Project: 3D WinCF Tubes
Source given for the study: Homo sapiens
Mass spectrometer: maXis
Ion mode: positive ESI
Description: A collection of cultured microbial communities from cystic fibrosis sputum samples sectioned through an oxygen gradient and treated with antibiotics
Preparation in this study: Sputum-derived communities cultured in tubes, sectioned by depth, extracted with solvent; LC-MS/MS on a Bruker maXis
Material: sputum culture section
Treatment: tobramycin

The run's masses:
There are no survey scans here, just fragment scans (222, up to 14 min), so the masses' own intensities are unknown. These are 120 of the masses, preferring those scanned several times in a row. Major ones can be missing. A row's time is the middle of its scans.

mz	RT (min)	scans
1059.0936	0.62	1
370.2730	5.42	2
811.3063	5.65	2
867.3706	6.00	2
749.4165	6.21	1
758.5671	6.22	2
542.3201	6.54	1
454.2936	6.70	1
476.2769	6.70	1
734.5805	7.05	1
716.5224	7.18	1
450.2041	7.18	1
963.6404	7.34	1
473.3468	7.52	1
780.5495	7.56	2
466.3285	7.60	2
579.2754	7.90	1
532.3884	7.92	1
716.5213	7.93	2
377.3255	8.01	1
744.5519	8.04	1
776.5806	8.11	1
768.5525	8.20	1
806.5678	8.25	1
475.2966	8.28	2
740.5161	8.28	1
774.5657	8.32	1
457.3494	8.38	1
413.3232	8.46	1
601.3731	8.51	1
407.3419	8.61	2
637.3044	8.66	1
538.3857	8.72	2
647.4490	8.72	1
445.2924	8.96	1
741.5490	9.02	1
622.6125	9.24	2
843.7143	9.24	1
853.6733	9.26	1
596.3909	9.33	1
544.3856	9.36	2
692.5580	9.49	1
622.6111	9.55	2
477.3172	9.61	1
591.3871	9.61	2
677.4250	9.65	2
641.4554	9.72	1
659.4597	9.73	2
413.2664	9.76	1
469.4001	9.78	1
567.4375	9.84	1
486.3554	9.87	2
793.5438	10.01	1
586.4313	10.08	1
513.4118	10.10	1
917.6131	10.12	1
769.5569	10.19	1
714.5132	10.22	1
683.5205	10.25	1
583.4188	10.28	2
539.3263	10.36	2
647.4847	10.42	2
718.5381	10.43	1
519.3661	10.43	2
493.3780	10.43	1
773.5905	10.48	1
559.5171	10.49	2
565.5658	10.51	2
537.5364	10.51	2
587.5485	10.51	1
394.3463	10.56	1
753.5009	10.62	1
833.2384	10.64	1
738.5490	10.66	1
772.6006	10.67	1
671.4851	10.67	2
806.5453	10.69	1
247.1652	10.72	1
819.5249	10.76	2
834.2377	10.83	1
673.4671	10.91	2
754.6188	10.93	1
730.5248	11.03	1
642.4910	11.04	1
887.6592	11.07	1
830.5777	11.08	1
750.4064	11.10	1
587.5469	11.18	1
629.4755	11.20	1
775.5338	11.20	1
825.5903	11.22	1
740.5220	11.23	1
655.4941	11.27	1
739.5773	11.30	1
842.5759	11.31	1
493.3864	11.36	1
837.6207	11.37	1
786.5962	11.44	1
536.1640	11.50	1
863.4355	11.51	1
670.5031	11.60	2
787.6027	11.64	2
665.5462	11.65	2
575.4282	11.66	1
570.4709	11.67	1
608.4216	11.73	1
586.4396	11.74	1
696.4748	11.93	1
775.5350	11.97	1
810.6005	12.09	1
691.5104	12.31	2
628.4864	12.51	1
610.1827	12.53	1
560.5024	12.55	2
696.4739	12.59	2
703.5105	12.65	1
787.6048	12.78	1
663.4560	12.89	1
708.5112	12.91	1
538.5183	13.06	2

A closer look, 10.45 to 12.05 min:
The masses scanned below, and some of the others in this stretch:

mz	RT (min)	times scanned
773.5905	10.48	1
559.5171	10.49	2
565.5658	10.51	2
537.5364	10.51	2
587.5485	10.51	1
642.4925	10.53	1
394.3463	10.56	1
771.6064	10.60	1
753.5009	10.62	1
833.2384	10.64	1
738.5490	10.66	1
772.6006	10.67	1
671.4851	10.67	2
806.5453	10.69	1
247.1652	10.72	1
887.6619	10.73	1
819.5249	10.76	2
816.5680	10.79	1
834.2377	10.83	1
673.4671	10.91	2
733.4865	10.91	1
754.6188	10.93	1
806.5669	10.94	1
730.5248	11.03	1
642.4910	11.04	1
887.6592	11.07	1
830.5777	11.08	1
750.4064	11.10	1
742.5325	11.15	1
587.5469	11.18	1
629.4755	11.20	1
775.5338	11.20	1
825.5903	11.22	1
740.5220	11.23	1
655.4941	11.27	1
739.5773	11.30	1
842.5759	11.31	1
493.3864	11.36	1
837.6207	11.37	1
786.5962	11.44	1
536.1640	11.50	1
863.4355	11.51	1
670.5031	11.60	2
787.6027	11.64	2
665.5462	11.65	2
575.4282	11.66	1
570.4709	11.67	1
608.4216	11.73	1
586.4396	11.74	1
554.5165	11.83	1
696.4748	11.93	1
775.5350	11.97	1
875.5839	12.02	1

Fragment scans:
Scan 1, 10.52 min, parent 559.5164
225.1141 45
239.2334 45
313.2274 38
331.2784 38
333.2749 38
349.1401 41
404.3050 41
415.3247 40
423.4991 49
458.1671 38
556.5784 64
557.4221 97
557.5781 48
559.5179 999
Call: Ion formula C34H68N2NaO2+; adduct and structure open. Another ion of the same compound would help confirm this.

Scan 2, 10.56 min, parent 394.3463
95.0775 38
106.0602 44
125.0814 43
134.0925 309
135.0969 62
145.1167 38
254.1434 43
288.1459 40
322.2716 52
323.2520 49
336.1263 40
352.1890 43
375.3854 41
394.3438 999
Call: Ion formula C28H44N+; adduct and structure open. A better scan would help confirm this.

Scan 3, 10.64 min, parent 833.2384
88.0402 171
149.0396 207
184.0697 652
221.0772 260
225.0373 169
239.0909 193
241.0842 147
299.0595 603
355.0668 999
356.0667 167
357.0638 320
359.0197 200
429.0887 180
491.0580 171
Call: Likely siloxane background ion. A better scan would help confirm this.

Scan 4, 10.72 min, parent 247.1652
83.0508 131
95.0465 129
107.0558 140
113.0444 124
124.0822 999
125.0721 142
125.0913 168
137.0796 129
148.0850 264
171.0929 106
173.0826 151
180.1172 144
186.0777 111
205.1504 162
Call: Tentative composition C12H19N6+. A better scan would help confirm this. Some main peaks are unassigned, so the spectrum may be mixed.

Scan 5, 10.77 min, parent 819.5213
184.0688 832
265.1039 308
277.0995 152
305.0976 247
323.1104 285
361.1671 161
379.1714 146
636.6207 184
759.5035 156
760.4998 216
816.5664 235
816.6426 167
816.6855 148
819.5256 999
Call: Tentative composition C44H76NaO12+. A better scan would help confirm this.
Peak assignments:
- 361.1671: C13H29O11+
- 819.5256: C44H76NaO12+ (precursor)

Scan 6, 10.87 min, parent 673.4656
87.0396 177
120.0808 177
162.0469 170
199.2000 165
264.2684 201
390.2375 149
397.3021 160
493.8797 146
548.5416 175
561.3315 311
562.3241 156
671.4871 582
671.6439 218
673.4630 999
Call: By mass alone: 120.0808 C8H10N+.

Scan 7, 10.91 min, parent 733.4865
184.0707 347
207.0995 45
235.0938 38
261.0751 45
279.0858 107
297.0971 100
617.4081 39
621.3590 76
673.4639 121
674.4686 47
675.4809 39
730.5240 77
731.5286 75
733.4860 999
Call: Neutral losses: C2H4O2 to 673.4639.

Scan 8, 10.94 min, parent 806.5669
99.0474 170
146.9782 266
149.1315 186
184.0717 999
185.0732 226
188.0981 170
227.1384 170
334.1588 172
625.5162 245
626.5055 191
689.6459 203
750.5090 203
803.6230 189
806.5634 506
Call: Tentative composition C46H81NO8P+. Likely class: Glycerophospholipids.
Peak assignments:
- 149.1315: C11H17+
- 227.1384: C9H24O4P+
- 750.5090: C42H73NO8P+ loss of C4H8
- 806.5634: C46H81NO8P+ (precursor)

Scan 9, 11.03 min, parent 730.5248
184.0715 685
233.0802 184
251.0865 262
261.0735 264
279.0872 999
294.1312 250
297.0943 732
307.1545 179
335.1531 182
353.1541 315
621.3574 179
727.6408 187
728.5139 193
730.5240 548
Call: Ranked ion formulas (unconfirmed): C43H72NO8+ 0.29; C40H76NO8S+ 0.09.

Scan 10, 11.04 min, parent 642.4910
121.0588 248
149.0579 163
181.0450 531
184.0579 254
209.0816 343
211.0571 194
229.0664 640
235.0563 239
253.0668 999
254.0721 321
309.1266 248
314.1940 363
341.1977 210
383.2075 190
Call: Tentative composition C36H68NO8+. A better scan would help confirm this.

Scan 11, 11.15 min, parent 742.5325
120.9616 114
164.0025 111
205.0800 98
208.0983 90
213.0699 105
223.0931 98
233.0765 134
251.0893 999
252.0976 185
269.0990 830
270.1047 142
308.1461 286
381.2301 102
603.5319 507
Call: Tentative composition C41H77NO8P+.
Peak assignments:
- 213.0699: C17H9+
- 233.0765: C6H18O7P+
- 251.0893: C13H15O5+
- 252.0976: C9H19NO5P+
- 603.5319: C39H71O4+ loss of C2H6NO4P

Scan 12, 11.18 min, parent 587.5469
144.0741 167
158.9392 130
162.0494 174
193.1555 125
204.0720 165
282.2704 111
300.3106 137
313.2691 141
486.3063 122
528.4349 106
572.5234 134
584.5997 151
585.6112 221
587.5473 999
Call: Ion formula C36H72N2NaO2+; adduct and structure open. Another ion of the same compound would help confirm this. Some main peaks are unassigned, so the spectrum may be mixed.

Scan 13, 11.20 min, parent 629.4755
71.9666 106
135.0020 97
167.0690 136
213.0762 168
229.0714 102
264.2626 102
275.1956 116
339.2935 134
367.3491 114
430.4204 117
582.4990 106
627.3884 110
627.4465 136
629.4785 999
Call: Tentative composition C37H66NaO6+. Another ion of the same compound would help confirm this.

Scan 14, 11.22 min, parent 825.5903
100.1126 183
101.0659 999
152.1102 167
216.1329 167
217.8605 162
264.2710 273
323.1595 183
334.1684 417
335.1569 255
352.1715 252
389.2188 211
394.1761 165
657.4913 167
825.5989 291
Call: By mass alone: 100.1126 C6H14N+.

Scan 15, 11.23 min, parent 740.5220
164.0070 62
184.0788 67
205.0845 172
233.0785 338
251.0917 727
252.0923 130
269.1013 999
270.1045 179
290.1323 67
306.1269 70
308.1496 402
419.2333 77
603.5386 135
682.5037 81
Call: Tentative composition C39H76NNaO8P+. Another ion of the same compound would help confirm this.
Peak assignments:
- 164.0070: C2H8NNaO4P+
- 251.0917: C13H15O5+
- 308.1496: C16H22NO5+

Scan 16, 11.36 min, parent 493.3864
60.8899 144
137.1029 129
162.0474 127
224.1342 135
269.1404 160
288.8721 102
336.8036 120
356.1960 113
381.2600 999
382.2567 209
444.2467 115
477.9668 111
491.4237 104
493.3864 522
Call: Tentative composition C28H54NaO5+. A better scan would help confirm this.

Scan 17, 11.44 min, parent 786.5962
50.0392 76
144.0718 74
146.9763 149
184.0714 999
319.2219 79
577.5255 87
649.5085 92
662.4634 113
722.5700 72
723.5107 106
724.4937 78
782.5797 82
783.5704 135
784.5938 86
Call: Tentative composition C44H85NO8P+.
Peak assignments:
- 577.5255: C34H74O4P+
- 722.5700: C39H81NO8P+ loss of C5H4

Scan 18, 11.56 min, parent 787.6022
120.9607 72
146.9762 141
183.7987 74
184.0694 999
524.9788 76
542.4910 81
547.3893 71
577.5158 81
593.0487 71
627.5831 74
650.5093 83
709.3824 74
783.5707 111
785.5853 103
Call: Tentative composition C43H84N2O8P+. A better scan would help confirm this.

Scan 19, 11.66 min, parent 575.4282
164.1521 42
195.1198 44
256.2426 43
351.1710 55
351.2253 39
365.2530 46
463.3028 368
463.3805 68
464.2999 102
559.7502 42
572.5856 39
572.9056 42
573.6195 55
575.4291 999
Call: Tentative composition C33H60NaO6+.

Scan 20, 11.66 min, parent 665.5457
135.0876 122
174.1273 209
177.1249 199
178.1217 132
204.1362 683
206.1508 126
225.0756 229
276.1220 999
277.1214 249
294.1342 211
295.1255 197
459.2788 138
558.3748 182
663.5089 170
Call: By mass alone: 174.1273 C12H16N+.

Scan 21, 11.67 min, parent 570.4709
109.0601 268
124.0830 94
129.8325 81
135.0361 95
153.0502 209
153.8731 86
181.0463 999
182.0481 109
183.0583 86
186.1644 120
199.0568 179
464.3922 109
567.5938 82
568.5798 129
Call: Tentative composition C33H64NO6+. A better scan would help confirm this. Some main peaks are unassigned, so the spectrum may be mixed.

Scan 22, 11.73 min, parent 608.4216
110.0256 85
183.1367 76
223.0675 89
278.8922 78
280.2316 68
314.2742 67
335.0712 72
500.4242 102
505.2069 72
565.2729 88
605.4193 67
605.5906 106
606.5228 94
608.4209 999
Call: Tentative composition C38H55N3NaO2+. Another ion of the same compound would help confirm this.

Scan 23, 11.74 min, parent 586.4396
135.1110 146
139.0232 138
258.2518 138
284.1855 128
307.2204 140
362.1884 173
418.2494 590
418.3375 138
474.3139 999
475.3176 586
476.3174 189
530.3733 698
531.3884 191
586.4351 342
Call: Tentative composition C38H56N3O2+. A better scan would help confirm this.
Peak assignments:
- 135.1110: C5H15N2O2+
- 258.2518: C14H32N3O+
- 418.2494: C26H32N3O2+ loss of C12H24
- 474.3139: C30H40N3O2+ loss of C8H16
- 530.3733: C34H48N3O2+ loss of C4H8
- 531.3884: C35H51N2O2+ loss of C3H5N
- 586.4351: C38H56N3O2+ (precursor)

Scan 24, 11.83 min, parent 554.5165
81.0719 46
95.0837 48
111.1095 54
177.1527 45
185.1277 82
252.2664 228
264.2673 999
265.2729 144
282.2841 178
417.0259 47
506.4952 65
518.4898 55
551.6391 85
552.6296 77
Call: A weak lead: Cer 34:1;O3, C34H67NO4, [M+H]+. A better scan would help confirm this.
Peak assignments:
- 252.2664: C17H34N+
- 264.2673: C18H34N+
- 506.4952: C33H64NO2+ loss of CH4O2
- 518.4898: C34H64NO2+ loss of 2 H2O

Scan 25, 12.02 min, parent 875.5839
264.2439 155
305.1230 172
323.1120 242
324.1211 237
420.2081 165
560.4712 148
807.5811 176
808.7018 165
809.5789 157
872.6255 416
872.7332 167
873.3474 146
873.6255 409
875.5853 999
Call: No annotation.

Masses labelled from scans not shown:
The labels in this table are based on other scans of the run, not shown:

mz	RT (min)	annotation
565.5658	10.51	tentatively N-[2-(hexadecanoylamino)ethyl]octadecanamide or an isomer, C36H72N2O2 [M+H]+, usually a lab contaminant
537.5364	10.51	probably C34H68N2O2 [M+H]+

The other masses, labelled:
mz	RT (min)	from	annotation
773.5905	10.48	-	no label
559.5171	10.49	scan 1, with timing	probably [M+Na]+ of the molecule that gives 537.5364 (C34H68N2O2)
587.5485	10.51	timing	probably [M+Na]+ of the molecule that gives 565.5658 (tentatively N-[2-(hexadecanoylamino)ethyl]octadecanamide or an isomer), usually a lab contaminant
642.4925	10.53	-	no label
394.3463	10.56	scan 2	probably C28H44N+
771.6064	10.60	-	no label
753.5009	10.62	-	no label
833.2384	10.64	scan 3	probably a siloxane background ion
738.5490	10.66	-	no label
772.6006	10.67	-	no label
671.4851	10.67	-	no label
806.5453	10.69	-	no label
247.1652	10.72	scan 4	tentatively C12H19N6+ (the spectrum may be mixed)
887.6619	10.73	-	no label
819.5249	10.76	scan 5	tentatively C44H76NaO12+
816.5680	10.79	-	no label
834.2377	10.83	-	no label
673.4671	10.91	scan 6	no label
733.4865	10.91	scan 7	no label
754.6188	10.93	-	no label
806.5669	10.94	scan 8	tentatively C46H81NO8P+
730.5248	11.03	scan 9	no label
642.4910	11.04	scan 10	tentatively C36H68NO8+
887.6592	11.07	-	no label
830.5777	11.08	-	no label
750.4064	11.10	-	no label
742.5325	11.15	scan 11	tentatively C41H77NO8P+
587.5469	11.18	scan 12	probably C36H72N2NaO2+ (the spectrum may be mixed)
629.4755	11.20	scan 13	tentatively C37H66NaO6+
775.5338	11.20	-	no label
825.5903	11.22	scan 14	no label
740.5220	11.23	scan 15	tentatively C39H76NNaO8P+
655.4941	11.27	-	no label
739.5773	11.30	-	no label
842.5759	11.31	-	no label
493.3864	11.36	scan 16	tentatively C28H54NaO5+
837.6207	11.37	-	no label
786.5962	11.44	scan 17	tentatively C44H85NO8P+
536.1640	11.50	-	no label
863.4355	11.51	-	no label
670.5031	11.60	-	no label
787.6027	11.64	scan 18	tentatively C43H84N2O8P+
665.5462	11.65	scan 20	no label
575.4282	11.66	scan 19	tentatively C33H60NaO6+
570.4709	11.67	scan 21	tentatively C33H64NO6+ (the spectrum may be mixed)
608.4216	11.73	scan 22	tentatively C38H55N3NaO2+
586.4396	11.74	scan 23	tentatively C38H56N3O2+
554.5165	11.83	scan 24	tentatively Cer 34:1;O3, C34H67NO4 [M+H]+
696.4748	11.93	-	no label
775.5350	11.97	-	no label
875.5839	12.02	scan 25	no label

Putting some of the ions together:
- At 10.51 min, 2 masses probably come from one molecule, tentatively N-[2-(hexadecanoylamino)ethyl]octadecanamide or an isomer (C36H72N2O2), usually a lab contaminant: 565.5658 [M+H]+ and 587.5485 [M+Na]+.
- At 10.51 min, 2 masses probably come from one molecule, C34H68N2O2: 537.5364 [M+H]+ and 559.5171 [M+Na]+.